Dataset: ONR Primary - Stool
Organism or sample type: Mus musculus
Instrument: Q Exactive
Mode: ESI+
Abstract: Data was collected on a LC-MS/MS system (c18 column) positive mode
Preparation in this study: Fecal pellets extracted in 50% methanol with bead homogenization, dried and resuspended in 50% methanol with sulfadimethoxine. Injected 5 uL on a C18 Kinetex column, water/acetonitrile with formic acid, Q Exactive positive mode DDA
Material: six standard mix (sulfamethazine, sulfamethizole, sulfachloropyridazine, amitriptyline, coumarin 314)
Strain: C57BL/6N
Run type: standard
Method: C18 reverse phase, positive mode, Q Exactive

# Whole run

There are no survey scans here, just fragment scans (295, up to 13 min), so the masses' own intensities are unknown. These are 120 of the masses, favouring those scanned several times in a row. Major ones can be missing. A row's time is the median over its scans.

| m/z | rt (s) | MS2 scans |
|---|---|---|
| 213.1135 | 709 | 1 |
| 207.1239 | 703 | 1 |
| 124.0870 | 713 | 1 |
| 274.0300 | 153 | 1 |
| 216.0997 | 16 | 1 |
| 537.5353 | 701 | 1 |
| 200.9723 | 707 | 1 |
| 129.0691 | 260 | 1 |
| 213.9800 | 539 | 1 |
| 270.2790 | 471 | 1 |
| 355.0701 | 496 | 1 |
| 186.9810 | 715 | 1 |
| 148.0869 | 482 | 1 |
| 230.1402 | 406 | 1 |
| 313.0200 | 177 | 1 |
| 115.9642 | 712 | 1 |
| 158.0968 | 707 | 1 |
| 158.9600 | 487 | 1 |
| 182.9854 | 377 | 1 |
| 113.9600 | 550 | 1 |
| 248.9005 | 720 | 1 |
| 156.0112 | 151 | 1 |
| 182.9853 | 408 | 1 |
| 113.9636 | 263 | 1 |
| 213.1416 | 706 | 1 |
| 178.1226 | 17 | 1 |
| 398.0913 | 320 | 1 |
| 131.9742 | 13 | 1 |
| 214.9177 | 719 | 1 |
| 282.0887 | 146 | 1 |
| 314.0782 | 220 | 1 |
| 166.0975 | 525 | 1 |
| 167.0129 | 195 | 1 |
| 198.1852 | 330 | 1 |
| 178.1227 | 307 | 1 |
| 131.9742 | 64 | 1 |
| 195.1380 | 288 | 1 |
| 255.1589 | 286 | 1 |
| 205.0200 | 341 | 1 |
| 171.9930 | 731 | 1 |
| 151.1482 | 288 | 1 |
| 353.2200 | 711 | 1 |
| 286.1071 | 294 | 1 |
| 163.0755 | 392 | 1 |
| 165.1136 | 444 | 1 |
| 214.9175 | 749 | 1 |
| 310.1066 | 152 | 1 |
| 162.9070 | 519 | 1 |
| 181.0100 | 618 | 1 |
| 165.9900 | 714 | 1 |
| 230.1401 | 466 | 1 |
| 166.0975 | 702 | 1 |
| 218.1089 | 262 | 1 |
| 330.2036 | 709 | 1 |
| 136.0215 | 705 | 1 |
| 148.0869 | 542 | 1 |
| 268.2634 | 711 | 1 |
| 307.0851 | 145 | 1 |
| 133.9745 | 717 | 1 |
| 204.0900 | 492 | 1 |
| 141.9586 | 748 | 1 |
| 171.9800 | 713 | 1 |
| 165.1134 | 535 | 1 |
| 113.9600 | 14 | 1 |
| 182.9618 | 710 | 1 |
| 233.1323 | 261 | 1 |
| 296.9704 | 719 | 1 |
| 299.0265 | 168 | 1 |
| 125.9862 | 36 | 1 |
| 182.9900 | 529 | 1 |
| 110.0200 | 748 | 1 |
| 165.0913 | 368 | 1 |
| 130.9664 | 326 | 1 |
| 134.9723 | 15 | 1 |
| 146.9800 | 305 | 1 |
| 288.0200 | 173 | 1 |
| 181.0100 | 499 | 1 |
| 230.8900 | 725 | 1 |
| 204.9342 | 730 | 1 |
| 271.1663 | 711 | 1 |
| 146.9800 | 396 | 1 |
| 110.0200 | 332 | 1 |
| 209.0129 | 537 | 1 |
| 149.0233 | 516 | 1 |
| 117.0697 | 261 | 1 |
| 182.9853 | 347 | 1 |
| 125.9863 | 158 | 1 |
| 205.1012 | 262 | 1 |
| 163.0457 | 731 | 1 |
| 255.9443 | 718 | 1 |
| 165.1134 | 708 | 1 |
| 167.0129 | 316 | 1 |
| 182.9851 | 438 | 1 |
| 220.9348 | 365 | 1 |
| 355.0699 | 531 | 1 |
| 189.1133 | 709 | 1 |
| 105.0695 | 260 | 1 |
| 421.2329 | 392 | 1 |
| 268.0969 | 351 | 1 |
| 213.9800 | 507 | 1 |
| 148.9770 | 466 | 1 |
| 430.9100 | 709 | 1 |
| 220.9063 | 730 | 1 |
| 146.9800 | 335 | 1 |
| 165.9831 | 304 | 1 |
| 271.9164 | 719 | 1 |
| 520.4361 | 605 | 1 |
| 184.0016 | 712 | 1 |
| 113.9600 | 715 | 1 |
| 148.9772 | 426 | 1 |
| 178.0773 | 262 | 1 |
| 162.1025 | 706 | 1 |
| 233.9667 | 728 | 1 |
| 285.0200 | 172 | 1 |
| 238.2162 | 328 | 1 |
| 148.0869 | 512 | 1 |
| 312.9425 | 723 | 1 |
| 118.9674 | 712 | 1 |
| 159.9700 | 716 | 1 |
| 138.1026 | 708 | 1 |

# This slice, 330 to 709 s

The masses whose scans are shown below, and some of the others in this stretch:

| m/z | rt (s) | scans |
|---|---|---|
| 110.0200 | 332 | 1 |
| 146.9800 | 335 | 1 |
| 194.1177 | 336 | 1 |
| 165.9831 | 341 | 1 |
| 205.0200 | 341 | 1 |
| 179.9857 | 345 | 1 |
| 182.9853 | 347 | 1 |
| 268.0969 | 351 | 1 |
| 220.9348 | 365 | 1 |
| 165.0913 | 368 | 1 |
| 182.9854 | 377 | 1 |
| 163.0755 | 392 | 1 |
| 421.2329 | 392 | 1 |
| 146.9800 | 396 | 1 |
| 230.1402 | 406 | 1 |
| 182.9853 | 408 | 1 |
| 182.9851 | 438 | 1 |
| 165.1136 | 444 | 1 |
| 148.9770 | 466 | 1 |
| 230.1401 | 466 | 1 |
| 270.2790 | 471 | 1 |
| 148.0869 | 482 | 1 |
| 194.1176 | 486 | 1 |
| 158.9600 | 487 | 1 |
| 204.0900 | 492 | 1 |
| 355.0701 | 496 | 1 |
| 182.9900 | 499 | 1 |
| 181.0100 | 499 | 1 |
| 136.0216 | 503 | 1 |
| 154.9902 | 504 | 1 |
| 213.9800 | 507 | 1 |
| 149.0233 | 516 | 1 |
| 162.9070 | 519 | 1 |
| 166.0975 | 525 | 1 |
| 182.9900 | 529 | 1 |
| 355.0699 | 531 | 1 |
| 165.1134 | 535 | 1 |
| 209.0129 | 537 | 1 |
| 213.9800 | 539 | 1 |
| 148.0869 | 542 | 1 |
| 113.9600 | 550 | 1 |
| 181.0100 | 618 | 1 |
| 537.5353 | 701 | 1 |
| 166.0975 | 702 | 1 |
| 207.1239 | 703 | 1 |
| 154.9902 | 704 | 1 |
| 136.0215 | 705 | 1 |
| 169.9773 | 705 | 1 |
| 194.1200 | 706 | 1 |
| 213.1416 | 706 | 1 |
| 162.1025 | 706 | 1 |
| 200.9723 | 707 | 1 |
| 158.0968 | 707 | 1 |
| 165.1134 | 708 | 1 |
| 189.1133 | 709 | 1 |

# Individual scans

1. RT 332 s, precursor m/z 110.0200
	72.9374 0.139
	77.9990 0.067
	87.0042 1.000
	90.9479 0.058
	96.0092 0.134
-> Reads as inorganic or metal-containing ion. Estimated probability 0.92.

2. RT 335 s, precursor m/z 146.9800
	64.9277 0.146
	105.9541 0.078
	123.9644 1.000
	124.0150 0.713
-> Reads as inorganic or metal-containing ion. This scan alone may not settle the call. Estimated probability 0.78.

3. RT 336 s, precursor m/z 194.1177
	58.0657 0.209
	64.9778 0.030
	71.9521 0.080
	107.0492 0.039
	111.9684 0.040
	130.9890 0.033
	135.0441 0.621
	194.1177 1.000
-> Likely formula C11H16NO2 ([M]+, ion C11H16NO2+). This scan alone may not settle the call. Estimated probability 0.76.
Assigned peaks:
- m/z 194.1177 precursor
- m/z 135.0441 C8H7O2+ (loss of C3H9N)
- m/z 107.0492 C7H7O+ (loss of C4H9NO)
- m/z 58.0657 C3H8N+
Structure candidates for C11H16NO2 [M]+, most likely first:
- (4-carboxyphenyl)methyl-trimethylazanium, C[N+](C)(C)Cc1ccc(C(=O)O)cc1: 43%
- (3-carboxyphenyl)methyl-trimethylazanium, C[N+](C)(C)Cc1cccc(C(=O)O)c1: 3%
- not listed: 54%

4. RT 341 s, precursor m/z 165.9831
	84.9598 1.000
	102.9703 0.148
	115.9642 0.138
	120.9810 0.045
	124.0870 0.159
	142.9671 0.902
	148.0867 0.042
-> Reads as inorganic or metal-containing ion. Estimated probability 0.80.

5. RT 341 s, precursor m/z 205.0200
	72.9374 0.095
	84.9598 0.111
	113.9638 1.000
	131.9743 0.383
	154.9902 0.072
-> Reads as inorganic or metal-containing ion. Estimated probability 0.80.

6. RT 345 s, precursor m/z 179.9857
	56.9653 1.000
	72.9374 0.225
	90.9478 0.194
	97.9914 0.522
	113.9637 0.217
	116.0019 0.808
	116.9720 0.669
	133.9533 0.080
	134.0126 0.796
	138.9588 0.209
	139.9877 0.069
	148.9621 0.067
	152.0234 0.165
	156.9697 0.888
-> Reads as inorganic or metal-containing ion. Estimated probability 0.80.

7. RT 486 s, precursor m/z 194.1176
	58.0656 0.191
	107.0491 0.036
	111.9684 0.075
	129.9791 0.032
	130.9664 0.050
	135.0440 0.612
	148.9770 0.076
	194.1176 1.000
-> [M]+ of C11H16NO2; best candidate, uncertain: (4-carboxyphenyl)methyl-trimethylazanium, C[N+](C)(C)Cc1ccc(C(=O)O)cc1. Estimated probability 0.58.
Assigned peaks:
- m/z 194.1176 precursor
- m/z 135.0440 C8H7O2+ (loss of C3H9N)
- m/z 107.0491 C7H7O+ (loss of C4H9NO)
- m/z 58.0656 C3H8N+
Structure candidates for C11H16NO2 [M]+, most likely first:
- (4-carboxyphenyl)methyl-trimethylazanium, C[N+](C)(C)Cc1ccc(C(=O)O)cc1: 58%
- (3-carboxyphenyl)methyl-trimethylazanium, C[N+](C)(C)Cc1cccc(C(=O)O)c1: 6%
- not listed: 36%

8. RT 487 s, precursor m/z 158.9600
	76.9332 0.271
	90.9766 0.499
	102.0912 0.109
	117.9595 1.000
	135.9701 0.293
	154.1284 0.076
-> Reads as inorganic or metal-containing ion. Estimated probability 0.80.

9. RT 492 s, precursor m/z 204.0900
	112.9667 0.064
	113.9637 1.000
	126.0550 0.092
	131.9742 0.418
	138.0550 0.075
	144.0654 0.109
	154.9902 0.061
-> No confident formula. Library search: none.

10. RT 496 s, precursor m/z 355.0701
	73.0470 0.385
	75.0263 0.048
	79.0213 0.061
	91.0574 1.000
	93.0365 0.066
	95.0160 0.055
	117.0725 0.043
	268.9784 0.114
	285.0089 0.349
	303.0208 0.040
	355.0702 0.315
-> Reads as siloxane background ion. Estimated probability 0.95.

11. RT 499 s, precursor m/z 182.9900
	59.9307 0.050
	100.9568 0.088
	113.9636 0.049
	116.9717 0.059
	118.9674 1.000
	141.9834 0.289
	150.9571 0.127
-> Reads as inorganic or metal-containing ion. Estimated probability 0.80.

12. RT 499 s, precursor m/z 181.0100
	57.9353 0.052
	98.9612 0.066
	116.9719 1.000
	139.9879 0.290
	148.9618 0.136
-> Reads as inorganic or metal-containing ion. Estimated probability 0.80.

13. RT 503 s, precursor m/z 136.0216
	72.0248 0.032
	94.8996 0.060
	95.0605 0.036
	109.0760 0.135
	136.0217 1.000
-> Tentative composition C7H6NS+.

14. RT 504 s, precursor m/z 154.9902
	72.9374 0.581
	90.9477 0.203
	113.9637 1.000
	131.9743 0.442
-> Reads as inorganic or metal-containing ion. Estimated probability 0.80.

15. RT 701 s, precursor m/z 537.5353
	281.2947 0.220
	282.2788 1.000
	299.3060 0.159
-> [M+H]+ of C34H68N2O2; probably N-[2-(hexadecanoylamino)ethyl]hexadecanamide, CCCCCCCCCCCCCCCC(=O)NCCNC(=O)CCCCCCCCCCCCCCC or a near isomer. Estimated probability 0.72.
Assigned peaks:
- m/z 299.3060 C18H39N2O+
- m/z 282.2788 C18H36NO+
- m/z 281.2947 C18H37N2+

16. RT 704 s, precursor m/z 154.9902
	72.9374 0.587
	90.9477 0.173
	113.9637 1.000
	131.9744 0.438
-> Reads as inorganic or metal-containing ion. Estimated probability 0.80.

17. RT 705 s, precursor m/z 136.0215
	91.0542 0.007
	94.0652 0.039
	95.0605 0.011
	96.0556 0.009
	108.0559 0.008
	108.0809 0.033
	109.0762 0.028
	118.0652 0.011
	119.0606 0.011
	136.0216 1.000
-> Tentative composition C7H6NS+. This scan alone may not settle the call.

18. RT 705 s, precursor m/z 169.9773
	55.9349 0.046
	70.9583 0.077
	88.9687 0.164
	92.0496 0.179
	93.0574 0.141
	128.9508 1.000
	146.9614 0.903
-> Reads as inorganic or metal-containing ion. Estimated probability 0.80.

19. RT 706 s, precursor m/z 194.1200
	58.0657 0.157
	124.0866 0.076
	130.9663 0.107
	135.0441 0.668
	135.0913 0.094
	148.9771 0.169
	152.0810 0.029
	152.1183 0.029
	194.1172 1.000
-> No confident formula. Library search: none.

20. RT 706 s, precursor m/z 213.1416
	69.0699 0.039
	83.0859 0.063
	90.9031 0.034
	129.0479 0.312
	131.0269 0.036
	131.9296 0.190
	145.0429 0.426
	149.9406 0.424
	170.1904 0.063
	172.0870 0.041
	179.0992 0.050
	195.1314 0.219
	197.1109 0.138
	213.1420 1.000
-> Losses from the precursor: H2O to 195.1314. No confident formula. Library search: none.

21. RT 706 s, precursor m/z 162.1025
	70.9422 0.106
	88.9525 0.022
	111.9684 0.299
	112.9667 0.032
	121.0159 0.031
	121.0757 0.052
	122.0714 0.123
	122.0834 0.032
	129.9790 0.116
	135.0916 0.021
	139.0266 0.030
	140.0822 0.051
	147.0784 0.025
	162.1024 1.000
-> The ion is C9H12N3+. This scan alone may not settle the call.

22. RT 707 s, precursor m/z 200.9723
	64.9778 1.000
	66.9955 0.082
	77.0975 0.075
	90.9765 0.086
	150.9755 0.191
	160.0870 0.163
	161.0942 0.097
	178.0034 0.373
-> Reads as inorganic or metal-containing ion. Estimated probability 0.80.

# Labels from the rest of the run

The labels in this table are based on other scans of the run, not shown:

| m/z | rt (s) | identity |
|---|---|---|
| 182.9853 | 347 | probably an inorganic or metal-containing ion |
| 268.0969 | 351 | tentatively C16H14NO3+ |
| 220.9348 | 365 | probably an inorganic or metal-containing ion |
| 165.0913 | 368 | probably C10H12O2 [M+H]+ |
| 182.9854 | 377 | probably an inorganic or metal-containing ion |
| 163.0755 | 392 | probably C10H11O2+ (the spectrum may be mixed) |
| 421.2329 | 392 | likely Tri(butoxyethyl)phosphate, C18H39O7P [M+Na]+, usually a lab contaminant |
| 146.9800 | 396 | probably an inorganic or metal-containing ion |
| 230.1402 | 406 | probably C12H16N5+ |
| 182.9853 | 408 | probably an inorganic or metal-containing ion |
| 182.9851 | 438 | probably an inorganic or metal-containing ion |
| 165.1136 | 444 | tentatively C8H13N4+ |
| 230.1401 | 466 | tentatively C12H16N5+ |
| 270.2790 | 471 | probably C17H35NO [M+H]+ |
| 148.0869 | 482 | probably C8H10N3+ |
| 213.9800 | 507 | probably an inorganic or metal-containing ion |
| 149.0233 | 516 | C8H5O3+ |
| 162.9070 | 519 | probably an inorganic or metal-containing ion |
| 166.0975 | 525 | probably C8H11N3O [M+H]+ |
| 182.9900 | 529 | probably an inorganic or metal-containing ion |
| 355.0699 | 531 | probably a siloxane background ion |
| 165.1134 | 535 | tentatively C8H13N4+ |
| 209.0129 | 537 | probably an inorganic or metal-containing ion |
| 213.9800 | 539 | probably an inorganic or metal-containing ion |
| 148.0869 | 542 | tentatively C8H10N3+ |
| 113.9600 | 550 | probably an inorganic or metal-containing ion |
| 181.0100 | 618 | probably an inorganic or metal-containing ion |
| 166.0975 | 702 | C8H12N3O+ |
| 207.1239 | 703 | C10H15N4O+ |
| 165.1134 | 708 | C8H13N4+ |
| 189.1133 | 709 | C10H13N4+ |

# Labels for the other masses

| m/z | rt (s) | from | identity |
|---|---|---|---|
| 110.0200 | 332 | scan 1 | probably an inorganic or metal-containing ion |
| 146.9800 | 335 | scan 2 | probably an inorganic or metal-containing ion |
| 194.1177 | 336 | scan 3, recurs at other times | probably C11H16NO2 [M]+ (perhaps background, or a peak's tail) |
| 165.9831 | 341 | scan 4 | probably an inorganic or metal-containing ion |
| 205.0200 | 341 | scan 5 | probably an inorganic or metal-containing ion |
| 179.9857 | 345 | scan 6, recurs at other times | probably an inorganic or metal-containing ion (perhaps background, or a peak's tail) |
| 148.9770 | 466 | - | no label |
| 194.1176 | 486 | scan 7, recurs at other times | tentatively (4-carboxyphenyl)methyl-trimethylazanium, C11H16NO2 [M]+, usually a lab contaminant (perhaps background, or a peak's tail) |
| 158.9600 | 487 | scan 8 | probably an inorganic or metal-containing ion |
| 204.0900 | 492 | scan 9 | no label |
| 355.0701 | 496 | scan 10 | probably a siloxane background ion |
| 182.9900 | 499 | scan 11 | probably an inorganic or metal-containing ion |
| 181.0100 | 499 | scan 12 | probably an inorganic or metal-containing ion |
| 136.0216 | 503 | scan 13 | tentatively C7H6NS+ |
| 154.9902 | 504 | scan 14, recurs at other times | probably an inorganic or metal-containing ion (perhaps background, or a peak's tail) |
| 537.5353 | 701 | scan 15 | likely N-[2-(hexadecanoylamino)ethyl]hexadecanamide or an isomer, C34H68N2O2 [M+H]+, usually a lab contaminant |
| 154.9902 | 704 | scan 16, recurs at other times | probably an inorganic or metal-containing ion (perhaps background, or a peak's tail) |
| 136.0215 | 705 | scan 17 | tentatively C7H6NS+ |
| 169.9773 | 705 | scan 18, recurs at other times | probably an inorganic or metal-containing ion (perhaps background, or a peak's tail) |
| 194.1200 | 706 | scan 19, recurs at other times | no label (perhaps background, or a peak's tail) |
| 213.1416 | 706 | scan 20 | no label |
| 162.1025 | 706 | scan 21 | probably C9H12N3+ |
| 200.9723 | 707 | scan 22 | probably an inorganic or metal-containing ion |
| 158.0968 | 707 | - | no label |